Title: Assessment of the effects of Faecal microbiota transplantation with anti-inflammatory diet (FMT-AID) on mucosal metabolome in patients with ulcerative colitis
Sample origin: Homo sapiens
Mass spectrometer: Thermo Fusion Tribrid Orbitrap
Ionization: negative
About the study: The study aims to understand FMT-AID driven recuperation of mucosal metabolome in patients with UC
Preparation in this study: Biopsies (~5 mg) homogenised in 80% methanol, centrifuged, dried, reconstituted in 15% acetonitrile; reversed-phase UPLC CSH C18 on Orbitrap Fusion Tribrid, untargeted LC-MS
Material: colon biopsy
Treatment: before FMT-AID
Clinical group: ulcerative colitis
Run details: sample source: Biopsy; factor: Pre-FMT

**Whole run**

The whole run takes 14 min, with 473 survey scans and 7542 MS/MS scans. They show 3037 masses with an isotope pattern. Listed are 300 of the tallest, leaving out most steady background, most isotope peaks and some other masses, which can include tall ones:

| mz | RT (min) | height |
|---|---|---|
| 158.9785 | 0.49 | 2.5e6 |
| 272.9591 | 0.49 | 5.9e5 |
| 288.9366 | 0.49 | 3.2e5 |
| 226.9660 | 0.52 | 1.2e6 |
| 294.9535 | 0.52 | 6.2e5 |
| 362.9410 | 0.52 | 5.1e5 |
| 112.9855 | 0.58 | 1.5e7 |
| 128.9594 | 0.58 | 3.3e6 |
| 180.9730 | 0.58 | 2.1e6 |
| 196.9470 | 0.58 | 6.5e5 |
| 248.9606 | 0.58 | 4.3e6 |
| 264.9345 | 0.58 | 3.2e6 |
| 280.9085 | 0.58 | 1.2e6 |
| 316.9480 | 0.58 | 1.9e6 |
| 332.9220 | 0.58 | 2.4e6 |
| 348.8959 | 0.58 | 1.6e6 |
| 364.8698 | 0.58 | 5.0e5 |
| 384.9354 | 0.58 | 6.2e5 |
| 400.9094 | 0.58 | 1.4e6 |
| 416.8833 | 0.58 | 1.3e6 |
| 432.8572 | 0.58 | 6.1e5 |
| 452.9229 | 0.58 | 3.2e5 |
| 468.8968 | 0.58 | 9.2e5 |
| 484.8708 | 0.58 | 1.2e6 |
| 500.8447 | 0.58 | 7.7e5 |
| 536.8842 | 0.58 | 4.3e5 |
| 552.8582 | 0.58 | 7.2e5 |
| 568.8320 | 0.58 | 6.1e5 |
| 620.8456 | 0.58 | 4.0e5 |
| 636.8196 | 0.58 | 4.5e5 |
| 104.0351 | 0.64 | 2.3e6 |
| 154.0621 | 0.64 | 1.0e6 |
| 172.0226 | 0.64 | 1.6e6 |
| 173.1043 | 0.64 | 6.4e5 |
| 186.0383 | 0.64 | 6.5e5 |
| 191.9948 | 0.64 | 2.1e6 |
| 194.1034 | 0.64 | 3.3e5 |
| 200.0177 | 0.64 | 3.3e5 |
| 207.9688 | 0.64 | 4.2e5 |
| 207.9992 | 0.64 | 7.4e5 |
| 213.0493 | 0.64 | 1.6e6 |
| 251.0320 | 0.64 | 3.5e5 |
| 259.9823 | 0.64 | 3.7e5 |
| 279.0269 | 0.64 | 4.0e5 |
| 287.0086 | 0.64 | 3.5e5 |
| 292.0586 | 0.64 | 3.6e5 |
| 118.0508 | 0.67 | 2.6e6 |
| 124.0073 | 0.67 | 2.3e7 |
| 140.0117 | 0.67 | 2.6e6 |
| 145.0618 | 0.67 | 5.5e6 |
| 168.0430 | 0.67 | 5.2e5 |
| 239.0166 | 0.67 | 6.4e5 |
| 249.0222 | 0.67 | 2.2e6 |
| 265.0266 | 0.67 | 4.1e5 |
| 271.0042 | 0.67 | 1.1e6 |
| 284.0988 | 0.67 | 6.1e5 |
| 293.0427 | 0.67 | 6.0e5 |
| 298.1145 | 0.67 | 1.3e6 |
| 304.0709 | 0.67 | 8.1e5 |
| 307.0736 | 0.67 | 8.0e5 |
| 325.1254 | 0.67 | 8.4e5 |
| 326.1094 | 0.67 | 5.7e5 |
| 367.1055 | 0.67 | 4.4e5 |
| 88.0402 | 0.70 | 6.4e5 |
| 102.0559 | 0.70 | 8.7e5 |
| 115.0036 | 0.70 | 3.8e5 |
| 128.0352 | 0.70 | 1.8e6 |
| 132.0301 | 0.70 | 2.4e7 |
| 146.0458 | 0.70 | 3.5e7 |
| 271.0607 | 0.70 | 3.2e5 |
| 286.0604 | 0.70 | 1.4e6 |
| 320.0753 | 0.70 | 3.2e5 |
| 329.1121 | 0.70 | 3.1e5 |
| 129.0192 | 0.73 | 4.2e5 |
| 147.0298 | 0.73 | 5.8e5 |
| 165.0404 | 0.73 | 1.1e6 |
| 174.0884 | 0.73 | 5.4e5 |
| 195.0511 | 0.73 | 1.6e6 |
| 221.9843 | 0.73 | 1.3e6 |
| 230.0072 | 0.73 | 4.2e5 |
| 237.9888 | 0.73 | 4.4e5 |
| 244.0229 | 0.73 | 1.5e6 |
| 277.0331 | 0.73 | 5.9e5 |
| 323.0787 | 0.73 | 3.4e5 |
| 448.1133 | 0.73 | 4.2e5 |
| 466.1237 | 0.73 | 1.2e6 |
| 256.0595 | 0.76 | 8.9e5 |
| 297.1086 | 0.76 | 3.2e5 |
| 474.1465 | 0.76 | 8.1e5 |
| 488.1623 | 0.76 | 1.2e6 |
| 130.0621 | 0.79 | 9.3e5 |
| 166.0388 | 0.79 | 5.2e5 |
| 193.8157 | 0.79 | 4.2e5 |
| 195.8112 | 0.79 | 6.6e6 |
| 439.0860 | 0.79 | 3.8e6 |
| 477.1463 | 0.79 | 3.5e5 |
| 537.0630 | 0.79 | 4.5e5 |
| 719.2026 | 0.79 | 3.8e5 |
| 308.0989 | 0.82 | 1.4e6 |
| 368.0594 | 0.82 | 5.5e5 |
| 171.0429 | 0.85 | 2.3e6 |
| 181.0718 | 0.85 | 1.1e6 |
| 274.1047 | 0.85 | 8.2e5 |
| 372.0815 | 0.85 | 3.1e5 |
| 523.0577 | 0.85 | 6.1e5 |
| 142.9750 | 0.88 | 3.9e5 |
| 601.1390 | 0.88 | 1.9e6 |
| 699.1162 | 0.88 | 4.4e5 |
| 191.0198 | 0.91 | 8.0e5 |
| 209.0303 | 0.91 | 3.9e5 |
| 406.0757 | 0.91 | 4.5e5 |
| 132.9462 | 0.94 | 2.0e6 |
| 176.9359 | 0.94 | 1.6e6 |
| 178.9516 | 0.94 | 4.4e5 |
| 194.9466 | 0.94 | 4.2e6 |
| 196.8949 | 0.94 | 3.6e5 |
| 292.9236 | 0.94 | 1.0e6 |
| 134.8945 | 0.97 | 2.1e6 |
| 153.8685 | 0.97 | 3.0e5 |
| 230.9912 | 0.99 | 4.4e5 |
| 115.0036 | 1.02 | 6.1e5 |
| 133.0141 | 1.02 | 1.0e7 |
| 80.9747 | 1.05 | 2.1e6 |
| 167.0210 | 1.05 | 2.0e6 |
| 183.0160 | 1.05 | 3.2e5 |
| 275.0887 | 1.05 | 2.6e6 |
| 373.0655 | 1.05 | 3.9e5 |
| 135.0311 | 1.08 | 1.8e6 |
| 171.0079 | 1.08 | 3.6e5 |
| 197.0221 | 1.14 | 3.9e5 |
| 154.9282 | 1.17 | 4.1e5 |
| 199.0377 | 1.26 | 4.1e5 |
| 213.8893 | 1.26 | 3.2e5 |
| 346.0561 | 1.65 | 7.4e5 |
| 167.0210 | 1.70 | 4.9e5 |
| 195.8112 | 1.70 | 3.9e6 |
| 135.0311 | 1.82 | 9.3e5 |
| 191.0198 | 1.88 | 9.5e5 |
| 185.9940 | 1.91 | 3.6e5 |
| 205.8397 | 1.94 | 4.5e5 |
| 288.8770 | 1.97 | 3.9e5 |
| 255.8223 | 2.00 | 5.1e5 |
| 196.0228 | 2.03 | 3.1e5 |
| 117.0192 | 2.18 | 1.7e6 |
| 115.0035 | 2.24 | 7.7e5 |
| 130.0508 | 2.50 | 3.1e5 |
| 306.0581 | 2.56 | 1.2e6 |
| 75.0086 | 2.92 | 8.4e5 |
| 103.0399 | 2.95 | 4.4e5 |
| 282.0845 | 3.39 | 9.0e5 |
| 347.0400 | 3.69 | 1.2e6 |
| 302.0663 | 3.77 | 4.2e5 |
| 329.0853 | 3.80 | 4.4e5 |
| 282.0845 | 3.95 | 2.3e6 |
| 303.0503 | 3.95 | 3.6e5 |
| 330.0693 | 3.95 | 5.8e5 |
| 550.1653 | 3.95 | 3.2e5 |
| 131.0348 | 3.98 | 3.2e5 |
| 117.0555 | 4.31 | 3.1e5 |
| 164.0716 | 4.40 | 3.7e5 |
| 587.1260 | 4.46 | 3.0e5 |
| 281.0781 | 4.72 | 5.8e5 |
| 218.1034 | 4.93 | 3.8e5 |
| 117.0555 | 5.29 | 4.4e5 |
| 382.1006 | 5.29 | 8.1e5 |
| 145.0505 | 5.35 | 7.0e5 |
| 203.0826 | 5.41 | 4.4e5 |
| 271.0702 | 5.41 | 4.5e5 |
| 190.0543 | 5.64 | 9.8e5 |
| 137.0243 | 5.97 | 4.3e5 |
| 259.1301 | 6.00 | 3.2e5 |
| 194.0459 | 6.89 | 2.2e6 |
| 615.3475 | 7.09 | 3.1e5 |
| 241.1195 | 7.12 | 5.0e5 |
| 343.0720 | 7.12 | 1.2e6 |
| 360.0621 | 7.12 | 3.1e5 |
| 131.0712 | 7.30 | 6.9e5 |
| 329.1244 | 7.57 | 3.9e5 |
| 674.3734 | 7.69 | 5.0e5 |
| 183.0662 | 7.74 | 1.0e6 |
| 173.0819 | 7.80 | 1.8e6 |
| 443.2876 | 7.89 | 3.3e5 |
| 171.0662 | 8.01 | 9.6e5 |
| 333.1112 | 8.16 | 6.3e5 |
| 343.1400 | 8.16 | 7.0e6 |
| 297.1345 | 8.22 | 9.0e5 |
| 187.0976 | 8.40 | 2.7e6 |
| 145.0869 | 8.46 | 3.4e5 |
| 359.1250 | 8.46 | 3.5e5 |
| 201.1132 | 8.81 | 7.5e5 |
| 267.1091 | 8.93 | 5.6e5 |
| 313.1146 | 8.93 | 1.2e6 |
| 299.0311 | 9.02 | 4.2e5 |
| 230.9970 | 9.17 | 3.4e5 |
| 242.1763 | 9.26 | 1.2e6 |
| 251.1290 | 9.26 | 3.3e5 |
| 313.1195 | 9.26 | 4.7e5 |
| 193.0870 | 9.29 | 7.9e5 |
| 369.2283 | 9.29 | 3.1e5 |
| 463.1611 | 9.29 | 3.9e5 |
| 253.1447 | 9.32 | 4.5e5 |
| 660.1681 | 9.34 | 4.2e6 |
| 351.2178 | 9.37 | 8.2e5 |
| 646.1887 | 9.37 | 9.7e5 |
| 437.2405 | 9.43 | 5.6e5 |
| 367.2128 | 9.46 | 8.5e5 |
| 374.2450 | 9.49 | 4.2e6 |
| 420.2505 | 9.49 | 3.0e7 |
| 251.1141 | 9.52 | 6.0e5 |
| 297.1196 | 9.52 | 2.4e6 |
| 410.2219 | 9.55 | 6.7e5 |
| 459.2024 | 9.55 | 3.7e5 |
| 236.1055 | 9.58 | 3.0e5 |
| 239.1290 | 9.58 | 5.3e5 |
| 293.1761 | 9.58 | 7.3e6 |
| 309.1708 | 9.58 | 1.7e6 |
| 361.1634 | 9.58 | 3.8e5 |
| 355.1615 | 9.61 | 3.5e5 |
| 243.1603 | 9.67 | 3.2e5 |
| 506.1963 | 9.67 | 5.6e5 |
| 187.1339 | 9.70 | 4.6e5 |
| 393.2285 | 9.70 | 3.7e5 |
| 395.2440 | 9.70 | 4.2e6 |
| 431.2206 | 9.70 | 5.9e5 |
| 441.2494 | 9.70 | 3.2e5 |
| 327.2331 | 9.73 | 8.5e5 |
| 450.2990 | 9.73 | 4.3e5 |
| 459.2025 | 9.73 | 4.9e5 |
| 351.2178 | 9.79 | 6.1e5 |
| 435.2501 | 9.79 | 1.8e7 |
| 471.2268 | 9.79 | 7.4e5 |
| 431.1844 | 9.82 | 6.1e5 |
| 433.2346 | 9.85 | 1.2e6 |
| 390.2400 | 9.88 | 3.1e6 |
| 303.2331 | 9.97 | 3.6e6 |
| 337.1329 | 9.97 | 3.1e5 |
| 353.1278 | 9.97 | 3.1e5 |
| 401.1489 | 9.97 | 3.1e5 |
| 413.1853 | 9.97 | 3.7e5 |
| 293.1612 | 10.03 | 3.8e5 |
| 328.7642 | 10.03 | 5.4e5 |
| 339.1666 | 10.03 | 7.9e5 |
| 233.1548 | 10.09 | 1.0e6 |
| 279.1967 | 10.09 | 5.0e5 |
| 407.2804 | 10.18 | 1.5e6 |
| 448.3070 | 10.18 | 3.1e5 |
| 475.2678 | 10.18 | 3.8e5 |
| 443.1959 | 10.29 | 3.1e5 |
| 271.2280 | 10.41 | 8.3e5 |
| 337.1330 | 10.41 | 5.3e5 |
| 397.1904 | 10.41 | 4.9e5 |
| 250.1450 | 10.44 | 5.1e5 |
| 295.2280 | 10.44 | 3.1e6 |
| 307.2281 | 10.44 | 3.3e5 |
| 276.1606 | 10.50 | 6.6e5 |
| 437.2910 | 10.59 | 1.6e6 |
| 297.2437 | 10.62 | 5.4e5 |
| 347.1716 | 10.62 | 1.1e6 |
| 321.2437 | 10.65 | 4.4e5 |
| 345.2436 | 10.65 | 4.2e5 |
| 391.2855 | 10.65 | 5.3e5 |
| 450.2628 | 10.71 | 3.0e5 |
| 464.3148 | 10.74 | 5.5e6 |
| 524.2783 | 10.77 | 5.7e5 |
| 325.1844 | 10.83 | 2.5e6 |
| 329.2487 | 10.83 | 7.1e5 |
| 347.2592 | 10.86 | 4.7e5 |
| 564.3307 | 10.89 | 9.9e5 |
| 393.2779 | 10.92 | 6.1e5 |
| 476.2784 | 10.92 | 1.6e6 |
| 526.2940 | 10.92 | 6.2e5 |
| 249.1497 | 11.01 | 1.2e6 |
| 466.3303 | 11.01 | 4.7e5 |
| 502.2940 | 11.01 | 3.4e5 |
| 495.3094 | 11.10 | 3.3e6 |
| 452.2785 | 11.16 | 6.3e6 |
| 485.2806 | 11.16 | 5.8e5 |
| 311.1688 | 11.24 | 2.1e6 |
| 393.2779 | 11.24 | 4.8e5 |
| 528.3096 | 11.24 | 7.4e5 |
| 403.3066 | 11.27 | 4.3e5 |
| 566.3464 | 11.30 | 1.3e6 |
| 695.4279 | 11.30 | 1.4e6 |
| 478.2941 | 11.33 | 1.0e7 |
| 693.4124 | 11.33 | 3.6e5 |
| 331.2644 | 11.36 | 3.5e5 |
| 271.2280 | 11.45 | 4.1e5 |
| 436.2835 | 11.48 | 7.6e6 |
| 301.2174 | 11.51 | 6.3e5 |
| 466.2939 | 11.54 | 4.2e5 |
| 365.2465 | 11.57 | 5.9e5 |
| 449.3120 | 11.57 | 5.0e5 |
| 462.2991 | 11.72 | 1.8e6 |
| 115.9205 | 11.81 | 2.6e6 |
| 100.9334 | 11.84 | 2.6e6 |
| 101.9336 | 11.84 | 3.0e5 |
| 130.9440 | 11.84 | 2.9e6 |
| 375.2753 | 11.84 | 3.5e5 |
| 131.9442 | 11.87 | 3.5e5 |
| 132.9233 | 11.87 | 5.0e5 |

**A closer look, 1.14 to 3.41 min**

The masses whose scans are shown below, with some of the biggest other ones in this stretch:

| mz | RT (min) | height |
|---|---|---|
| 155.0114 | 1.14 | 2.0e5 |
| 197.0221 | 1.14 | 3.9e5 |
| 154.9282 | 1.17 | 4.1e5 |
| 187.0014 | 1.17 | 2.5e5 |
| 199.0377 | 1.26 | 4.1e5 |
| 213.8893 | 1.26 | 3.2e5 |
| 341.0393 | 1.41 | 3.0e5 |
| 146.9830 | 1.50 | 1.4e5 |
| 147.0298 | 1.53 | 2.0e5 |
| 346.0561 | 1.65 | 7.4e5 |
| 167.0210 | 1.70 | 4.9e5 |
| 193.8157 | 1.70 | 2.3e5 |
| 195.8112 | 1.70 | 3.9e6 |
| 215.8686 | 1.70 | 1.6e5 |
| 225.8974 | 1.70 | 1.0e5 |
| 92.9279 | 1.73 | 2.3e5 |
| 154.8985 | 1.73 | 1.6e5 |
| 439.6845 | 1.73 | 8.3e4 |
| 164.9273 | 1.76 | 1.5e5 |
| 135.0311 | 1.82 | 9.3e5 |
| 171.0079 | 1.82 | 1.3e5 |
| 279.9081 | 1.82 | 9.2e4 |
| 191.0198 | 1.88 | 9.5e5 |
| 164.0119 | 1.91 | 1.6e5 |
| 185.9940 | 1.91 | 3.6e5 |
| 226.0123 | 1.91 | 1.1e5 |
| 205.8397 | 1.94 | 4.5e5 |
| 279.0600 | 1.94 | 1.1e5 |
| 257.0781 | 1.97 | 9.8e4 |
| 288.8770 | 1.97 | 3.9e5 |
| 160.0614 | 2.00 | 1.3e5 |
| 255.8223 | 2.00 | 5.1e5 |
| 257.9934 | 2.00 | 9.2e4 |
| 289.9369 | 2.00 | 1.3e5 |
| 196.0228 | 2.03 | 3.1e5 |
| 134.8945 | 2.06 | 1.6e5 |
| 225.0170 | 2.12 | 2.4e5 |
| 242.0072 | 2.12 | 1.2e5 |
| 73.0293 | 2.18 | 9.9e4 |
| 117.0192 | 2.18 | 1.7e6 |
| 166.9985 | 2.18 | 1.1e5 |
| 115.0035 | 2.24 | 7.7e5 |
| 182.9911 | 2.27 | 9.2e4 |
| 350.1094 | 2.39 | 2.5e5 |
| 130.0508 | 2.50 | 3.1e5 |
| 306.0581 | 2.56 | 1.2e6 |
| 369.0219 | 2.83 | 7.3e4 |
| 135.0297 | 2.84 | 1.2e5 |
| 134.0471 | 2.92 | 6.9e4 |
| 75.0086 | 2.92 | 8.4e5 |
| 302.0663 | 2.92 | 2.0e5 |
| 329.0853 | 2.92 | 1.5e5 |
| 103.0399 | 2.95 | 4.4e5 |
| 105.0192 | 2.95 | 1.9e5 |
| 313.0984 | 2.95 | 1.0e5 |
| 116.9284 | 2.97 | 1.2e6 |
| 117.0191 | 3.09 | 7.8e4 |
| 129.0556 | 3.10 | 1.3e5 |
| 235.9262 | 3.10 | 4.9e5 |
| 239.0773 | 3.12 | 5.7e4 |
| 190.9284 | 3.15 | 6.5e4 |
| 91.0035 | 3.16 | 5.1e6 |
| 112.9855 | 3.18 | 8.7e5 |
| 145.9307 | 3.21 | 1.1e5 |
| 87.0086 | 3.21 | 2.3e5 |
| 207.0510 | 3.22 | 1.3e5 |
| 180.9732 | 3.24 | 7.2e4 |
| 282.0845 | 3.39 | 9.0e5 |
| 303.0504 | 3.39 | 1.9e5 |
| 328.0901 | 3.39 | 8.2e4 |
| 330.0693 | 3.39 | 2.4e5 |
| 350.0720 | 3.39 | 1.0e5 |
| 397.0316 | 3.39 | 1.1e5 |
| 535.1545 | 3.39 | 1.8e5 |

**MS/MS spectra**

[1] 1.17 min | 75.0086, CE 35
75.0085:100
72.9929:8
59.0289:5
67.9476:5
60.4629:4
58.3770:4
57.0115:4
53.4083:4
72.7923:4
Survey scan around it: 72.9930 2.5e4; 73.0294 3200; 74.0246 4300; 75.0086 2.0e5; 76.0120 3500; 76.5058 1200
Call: Ion formula probably C2H3O3-.

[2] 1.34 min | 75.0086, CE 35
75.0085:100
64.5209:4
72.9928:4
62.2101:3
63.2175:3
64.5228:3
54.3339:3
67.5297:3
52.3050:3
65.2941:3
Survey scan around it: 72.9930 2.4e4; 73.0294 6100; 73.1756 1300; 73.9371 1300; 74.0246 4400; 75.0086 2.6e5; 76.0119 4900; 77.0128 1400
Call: The ion is C2H3O3-. This scan alone may not settle the call.

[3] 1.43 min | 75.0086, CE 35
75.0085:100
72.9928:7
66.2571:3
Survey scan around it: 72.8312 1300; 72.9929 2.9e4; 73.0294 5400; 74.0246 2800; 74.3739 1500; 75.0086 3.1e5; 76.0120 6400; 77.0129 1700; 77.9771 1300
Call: The ion is C2H3O3-. This scan alone may not settle the call.

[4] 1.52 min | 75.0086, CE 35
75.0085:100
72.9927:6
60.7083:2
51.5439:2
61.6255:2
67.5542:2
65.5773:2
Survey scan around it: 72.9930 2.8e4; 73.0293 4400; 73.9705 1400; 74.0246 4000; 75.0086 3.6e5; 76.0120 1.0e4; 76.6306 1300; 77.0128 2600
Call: The ion is C2H3O3-. This scan alone may not settle the call.

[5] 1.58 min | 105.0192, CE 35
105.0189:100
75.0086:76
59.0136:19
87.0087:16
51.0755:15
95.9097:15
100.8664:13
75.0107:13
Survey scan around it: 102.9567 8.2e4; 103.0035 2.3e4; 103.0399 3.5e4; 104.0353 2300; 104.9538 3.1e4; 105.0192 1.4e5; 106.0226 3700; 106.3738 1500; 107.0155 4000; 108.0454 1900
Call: The ion is C3H5O4-. Confidence 1.00.
Peak formulas, by exact mass: 105.0189 C3H5O4- precursor | 87.0087 C3H3O3- (H2O lost) | 75.0086 C2H3O3- (CH2O lost) | 59.0136 C2H3O2- (CH2O2 lost)

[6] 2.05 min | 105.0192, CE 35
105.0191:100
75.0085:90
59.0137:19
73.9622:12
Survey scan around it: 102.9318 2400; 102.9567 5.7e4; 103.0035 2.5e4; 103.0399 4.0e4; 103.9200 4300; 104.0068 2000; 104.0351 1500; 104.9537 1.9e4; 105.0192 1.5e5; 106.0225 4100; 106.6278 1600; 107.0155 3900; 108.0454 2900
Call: Ion formula probably C3H5O4-. Confidence 0.83.
Peak formulas, by exact mass: 105.0191 C3H5O4- precursor | 75.0085 C2H3O3- (CH2O lost) | 59.0137 C2H3O2- (CH2O2 lost)

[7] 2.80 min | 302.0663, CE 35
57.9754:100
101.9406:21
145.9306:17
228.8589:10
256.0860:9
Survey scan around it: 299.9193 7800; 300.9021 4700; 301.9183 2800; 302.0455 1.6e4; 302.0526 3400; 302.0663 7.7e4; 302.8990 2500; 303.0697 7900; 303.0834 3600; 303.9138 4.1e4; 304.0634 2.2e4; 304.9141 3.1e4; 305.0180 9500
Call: Likely inorganic or metal-containing ion. Confidence 0.65.

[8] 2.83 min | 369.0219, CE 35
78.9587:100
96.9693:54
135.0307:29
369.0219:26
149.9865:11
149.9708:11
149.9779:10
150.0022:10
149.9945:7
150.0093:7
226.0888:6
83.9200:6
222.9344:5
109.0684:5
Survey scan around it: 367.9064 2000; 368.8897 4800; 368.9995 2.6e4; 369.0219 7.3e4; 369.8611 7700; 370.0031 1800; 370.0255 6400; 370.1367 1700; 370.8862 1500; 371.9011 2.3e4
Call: [M+Na-2H]- of C10H13N4O8P, probably Inosine-5'-monophosphate, O=c1nc[nH]c2c1ncn2C1OC(COP(=O)(O)O)C(O)C1O. Confidence 0.85. Likely class: Purine nucleotides. This ion alone may not settle the call.
Peak formulas, by exact mass: 369.0219 C10H11N4NaO8P- precursor | 96.9693 H2O4P- dihydrogen phosphate | 78.9587 O3P- metaphosphate

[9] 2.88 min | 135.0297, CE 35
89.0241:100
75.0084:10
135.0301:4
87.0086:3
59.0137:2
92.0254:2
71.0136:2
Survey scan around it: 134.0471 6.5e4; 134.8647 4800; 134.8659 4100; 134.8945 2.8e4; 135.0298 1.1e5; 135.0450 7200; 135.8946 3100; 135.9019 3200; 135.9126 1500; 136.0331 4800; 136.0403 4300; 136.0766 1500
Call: The ion is C4H7O5-. Confidence 1.00.
Peak formulas, by exact mass: 135.0301 C4H7O5- precursor | 89.0241 C3H5O3- (CH2O2 lost) | 75.0084 C2H3O3- (C2H4O2 lost)

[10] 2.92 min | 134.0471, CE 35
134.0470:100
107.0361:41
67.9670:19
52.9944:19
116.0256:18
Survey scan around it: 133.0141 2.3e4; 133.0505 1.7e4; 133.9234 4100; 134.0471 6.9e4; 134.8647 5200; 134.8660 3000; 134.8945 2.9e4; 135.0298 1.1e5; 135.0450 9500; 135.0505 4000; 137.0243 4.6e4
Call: Ion formula probably C5H4N5-.

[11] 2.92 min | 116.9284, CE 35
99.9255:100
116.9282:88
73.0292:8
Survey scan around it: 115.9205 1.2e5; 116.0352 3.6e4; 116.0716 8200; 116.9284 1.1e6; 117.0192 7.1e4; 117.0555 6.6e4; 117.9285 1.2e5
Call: Likely inorganic or metal-containing ion. Confidence 0.65.

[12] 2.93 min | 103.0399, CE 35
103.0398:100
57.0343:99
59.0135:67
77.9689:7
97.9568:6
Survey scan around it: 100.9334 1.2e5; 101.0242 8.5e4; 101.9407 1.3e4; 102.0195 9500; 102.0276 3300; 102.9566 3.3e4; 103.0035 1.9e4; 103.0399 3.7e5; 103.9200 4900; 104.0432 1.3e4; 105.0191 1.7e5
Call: The ion is C4H7O3-. Confidence 1.00.
Peak formulas, by exact mass: 103.0398 C4H7O3- precursor | 59.0135 C2H3O2- (C2H4O lost) | 57.0343 C3H5O- (CH2O2 lost)

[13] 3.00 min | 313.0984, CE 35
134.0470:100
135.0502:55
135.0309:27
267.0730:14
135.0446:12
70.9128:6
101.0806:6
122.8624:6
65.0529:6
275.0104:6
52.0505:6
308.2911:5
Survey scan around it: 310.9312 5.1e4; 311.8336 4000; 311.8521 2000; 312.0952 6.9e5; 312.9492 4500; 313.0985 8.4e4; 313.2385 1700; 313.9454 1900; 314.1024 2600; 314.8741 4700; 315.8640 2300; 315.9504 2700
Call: [M+HCOO]- of C10H13N5O4, probably Adenosine, Nc1ncnc2c1ncn2C1OC(CO)C(O)C1O. Confidence 0.77. Likely class: Purine nucleosides. The selected precursor is its M+1 isotope peak.

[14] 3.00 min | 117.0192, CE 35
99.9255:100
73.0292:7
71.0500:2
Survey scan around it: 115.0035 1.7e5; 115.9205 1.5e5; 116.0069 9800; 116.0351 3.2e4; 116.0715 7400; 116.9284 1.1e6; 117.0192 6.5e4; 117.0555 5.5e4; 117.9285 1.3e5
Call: Ion formula probably C4H5O4-. This scan alone may not settle the call. Some main peaks are unassigned, so the spectrum may be mixed. The spectrum may be mixed.

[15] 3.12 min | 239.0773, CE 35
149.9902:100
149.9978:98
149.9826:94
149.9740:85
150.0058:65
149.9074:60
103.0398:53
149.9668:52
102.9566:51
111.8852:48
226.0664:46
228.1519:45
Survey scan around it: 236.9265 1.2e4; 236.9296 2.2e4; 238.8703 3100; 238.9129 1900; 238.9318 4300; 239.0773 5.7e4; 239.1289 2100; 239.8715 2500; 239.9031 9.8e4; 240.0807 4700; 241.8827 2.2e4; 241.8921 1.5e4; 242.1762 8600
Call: Ion formula probably C8H15O8-. This scan alone may not settle the call. Some main peaks are unassigned, so the spectrum may be mixed.

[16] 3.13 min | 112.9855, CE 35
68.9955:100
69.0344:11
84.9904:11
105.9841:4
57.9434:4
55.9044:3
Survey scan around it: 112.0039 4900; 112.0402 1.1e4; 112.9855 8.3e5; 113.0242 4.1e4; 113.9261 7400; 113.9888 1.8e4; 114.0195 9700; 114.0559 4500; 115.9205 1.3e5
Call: [M-H]- of C2HF3O2, probably Trifluoroacetic acid, O=C(O)C(F)(F)F. Confidence 0.81.
Chance of each structure for C2HF3O2 [M-H]-: Trifluoroacetic acid, O=C(O)C(F)(F)F (0.81) | something else (0.19)
Peak formulas, by exact mass: 84.9904 CF3O- (CO lost) | 68.9955 CF3- (CO2 lost)

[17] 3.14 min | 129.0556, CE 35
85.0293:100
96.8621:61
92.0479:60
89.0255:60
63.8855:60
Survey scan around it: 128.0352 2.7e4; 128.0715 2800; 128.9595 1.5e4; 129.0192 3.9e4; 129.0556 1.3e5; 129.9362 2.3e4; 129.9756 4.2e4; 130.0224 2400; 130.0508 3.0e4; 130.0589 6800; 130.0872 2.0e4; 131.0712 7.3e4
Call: Ion formula probably C6H9O3-.

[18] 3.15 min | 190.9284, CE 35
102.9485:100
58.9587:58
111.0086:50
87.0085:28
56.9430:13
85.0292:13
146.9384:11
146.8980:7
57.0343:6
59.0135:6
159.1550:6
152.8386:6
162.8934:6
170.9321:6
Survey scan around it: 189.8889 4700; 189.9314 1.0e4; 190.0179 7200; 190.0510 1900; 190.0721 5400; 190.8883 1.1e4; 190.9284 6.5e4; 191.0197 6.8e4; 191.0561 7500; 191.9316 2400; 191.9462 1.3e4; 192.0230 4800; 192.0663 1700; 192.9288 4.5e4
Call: Likely inorganic or metal-containing ion. Confidence 0.80. The spectrum may be mixed.

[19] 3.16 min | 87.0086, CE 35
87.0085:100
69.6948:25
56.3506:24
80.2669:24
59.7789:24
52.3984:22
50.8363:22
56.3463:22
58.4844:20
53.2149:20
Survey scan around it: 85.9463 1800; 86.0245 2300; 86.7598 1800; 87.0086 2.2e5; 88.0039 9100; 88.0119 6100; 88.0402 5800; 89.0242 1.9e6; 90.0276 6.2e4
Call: The ion is C3H3O3-. Possibly formed in the source. Some main peaks are unassigned, so the spectrum may be mixed.

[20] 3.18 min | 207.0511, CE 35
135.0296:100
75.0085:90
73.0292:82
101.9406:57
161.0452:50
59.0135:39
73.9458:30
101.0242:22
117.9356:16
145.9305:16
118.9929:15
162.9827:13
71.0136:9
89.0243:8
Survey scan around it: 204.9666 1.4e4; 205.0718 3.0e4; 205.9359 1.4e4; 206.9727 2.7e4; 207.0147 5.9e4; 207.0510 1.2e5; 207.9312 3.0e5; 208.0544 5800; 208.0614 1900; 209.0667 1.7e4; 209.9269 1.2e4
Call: The ion is C7H11O7-. Confidence 0.99.
Peak formulas, by exact mass: 161.0452 C6H9O5- (CH2O2 lost) | 135.0296 C4H7O5- (C3H4O2 lost) | 101.0242 C4H5O3- | 89.0243 C3H5O3- | 75.0085 C2H3O3- | 73.0292 C3H5O2- | 71.0136 C3H3O2- | 59.0135 C2H3O2-

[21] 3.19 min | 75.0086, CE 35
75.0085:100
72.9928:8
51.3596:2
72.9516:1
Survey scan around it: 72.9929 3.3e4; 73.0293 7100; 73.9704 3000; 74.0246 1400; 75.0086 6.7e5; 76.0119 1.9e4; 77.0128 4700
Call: The ion is C2H3O3-. This scan alone may not settle the call.

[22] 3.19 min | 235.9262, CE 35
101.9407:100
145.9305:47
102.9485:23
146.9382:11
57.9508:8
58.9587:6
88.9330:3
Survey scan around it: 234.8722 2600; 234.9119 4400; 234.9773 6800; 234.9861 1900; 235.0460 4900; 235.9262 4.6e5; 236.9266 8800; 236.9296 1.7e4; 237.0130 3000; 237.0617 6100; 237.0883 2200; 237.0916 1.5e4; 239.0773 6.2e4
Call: Likely inorganic or metal-containing ion. Confidence 0.80.

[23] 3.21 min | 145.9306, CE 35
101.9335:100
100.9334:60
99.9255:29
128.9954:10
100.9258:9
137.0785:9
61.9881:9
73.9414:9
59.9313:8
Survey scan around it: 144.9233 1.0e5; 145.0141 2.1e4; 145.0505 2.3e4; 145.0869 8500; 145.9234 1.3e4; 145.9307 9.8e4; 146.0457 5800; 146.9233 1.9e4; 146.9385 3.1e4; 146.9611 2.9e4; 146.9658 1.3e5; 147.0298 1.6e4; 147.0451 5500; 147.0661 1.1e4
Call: Likely inorganic or metal-containing ion. Confidence 0.80.

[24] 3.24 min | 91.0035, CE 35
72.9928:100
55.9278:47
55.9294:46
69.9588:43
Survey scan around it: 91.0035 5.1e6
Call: Likely inorganic or metal-containing ion. Confidence 0.65.

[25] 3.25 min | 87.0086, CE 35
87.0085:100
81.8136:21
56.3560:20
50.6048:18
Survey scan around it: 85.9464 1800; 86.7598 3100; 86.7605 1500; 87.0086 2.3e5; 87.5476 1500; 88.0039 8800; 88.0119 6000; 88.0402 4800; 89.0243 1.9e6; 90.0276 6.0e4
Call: The ion is C3H3O3-. Possibly formed in the source.

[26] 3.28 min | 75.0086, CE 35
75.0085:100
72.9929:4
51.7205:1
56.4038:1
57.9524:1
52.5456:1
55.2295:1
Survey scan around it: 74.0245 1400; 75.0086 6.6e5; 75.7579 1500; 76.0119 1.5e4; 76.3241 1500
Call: The ion is C2H3O3-. This scan alone may not settle the call.

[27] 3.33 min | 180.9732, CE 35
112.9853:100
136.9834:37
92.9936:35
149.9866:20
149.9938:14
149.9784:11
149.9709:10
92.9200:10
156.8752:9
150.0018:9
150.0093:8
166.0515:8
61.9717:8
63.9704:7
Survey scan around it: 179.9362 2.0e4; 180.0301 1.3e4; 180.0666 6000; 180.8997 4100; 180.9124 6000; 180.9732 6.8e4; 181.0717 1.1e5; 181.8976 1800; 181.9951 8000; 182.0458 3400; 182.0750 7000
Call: [M-H+HCOONa]- of C2HF3O2, probably Trifluoroacetic acid, O=C(O)C(F)(F)F. This ion alone may not settle the call. Confidence 0.72. The spectrum may be mixed.
Peak formulas, by exact mass: 136.9834 C2HF3NaO2- (CO2 lost) | 112.9853 C2F3O2- (CHNaO2 lost)

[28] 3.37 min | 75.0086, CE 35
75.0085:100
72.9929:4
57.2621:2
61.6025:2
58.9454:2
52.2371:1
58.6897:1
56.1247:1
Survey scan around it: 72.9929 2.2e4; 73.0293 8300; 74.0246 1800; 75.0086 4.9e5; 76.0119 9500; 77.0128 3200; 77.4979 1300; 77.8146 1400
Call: The ion is C2H3O3-. This scan alone may not settle the call.

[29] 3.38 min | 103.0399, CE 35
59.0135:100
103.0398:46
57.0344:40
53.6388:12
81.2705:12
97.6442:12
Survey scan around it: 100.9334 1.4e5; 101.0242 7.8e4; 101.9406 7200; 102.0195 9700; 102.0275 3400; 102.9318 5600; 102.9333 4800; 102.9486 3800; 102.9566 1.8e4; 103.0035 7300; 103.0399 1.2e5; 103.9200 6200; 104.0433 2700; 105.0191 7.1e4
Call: The ion is C4H7O3-. Confidence 1.00.
Peak formulas, by exact mass: 103.0398 C4H7O3- precursor | 59.0135 C2H3O2- (C2H4O lost) | 57.0344 C3H5O- (CH2O2 lost)

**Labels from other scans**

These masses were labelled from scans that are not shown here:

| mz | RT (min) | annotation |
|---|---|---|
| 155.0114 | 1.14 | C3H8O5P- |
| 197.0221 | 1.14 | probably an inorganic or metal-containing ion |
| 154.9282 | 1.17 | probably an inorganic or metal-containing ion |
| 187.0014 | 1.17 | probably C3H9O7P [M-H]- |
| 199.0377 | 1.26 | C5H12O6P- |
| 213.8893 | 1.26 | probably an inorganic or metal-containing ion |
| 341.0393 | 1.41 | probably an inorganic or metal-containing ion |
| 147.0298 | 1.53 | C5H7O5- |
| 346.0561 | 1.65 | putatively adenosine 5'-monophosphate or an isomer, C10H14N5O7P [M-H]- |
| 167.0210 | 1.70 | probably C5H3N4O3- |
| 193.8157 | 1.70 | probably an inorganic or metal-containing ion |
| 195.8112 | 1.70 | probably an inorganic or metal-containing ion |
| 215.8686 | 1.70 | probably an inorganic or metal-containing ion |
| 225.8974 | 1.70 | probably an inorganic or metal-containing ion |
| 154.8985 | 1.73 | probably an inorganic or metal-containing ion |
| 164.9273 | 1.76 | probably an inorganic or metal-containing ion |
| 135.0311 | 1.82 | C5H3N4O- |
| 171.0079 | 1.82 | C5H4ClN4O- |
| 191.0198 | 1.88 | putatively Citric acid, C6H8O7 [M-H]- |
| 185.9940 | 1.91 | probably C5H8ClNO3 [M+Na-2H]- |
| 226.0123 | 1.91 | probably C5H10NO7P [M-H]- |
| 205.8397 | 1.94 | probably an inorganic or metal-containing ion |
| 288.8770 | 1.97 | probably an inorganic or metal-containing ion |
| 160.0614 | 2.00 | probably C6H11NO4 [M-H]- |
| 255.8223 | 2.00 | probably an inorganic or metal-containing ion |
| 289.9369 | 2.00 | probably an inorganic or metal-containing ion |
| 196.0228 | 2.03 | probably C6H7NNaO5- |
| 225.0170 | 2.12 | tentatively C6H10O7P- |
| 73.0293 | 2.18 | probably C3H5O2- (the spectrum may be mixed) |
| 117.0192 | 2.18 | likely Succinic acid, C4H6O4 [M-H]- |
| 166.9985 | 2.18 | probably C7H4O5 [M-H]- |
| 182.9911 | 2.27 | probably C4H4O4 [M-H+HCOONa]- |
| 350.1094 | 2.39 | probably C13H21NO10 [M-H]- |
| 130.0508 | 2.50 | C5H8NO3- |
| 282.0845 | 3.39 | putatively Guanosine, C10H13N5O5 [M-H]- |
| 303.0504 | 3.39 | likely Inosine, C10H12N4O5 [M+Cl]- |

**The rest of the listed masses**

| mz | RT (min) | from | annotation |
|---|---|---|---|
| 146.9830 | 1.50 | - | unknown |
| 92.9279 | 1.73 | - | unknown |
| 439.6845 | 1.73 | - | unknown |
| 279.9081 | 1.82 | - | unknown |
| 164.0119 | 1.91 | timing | probably [M-H]- of the molecule that gives 185.9940 (C5H8ClNO3) |
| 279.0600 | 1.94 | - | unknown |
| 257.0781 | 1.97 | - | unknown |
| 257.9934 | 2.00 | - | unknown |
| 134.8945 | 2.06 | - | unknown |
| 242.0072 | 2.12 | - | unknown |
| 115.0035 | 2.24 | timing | probably [M-H]- of the molecule that gives 182.9911 (C4H4O4) |
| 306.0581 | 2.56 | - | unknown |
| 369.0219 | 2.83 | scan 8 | likely Inosine-5'-monophosphate, C10H13N4O8P [M+Na-2H]- |
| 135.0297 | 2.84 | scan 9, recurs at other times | C4H7O5- (perhaps background, or a peak's tail) |
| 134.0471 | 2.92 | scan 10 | tentatively C5H4N5- |
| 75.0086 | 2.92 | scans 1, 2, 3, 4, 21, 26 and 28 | tentatively C2H3O3- |
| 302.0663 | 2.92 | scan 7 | probably an inorganic or metal-containing ion |
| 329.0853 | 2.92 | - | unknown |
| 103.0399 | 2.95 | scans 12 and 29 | C4H7O3- |
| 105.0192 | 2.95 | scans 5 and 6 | C3H5O4- |
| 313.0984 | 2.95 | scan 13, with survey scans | probably an isotope peak of 312.0952 |
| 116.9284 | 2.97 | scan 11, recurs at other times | probably an inorganic or metal-containing ion (perhaps background, or a peak's tail) |
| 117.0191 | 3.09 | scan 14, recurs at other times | tentatively C4H5O4- (the spectrum may be mixed) (perhaps background, or a peak's tail) |
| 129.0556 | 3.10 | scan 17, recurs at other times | tentatively C6H9O3- (perhaps background, or a peak's tail) |
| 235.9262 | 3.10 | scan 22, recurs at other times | probably an inorganic or metal-containing ion (perhaps background, or a peak's tail) |
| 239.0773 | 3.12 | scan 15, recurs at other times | tentatively C8H15O8- (the spectrum may be mixed) (perhaps background, or a peak's tail) |
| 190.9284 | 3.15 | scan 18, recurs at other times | probably an inorganic or metal-containing ion (perhaps background, or a peak's tail) |
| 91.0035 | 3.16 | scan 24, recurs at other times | probably an inorganic or metal-containing ion (perhaps background, or a peak's tail) |
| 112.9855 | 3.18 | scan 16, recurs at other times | likely Trifluoroacetic acid, C2HF3O2 [M-H]-, usually a lab contaminant (perhaps background, or a peak's tail) |
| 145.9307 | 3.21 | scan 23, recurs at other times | probably an inorganic or metal-containing ion (perhaps background, or a peak's tail) |
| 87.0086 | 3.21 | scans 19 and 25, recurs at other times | probably C3H3O3- (the spectrum may be mixed) (perhaps background, or a peak's tail) |
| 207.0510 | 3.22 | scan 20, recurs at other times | C7H11O7- (perhaps background, or a peak's tail) |
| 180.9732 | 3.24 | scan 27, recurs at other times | likely Trifluoroacetic acid, C2HF3O2 [M-H+HCOONa]- (the spectrum may be mixed), usually a lab contaminant (perhaps background, or a peak's tail) |
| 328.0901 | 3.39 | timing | probably [M+HCOO]- of the molecule that gives 282.0845 (putatively Guanosine) |
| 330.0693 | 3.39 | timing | probably [M+NO3]- of the molecule that gives 303.0504 (likely Inosine) |
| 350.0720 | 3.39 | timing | probably [M-H+HCOONa]- of the molecule that gives 282.0845 (putatively Guanosine) |
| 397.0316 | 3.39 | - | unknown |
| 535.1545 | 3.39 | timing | probably [2M-H]- of the molecule that gives 303.0504 (likely Inosine) |

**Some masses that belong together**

- At 1.91 min, 2 masses probably come from one molecule, C5H8ClNO3: 185.9940 [M+Na-2H]- and 164.0119 [M-H]-.
- At 2.27 min, 2 masses probably come from one molecule, C4H4O4: 182.9911 [M-H+HCOONa]- and 115.0035 [M-H]-.
- At 3.39 min, 3 masses probably come from one molecule, putatively Guanosine (C10H13N5O5): 282.0845 [M-H]-, 328.0901 [M+HCOO]- and 350.0720 [M-H+HCOONa]-.
- At 3.39 min, 3 masses probably come from one molecule, likely Inosine (C10H12N4O5): 303.0504 [M+Cl]-, 330.0693 [M+NO3]- and 535.1545 [2M-H]-.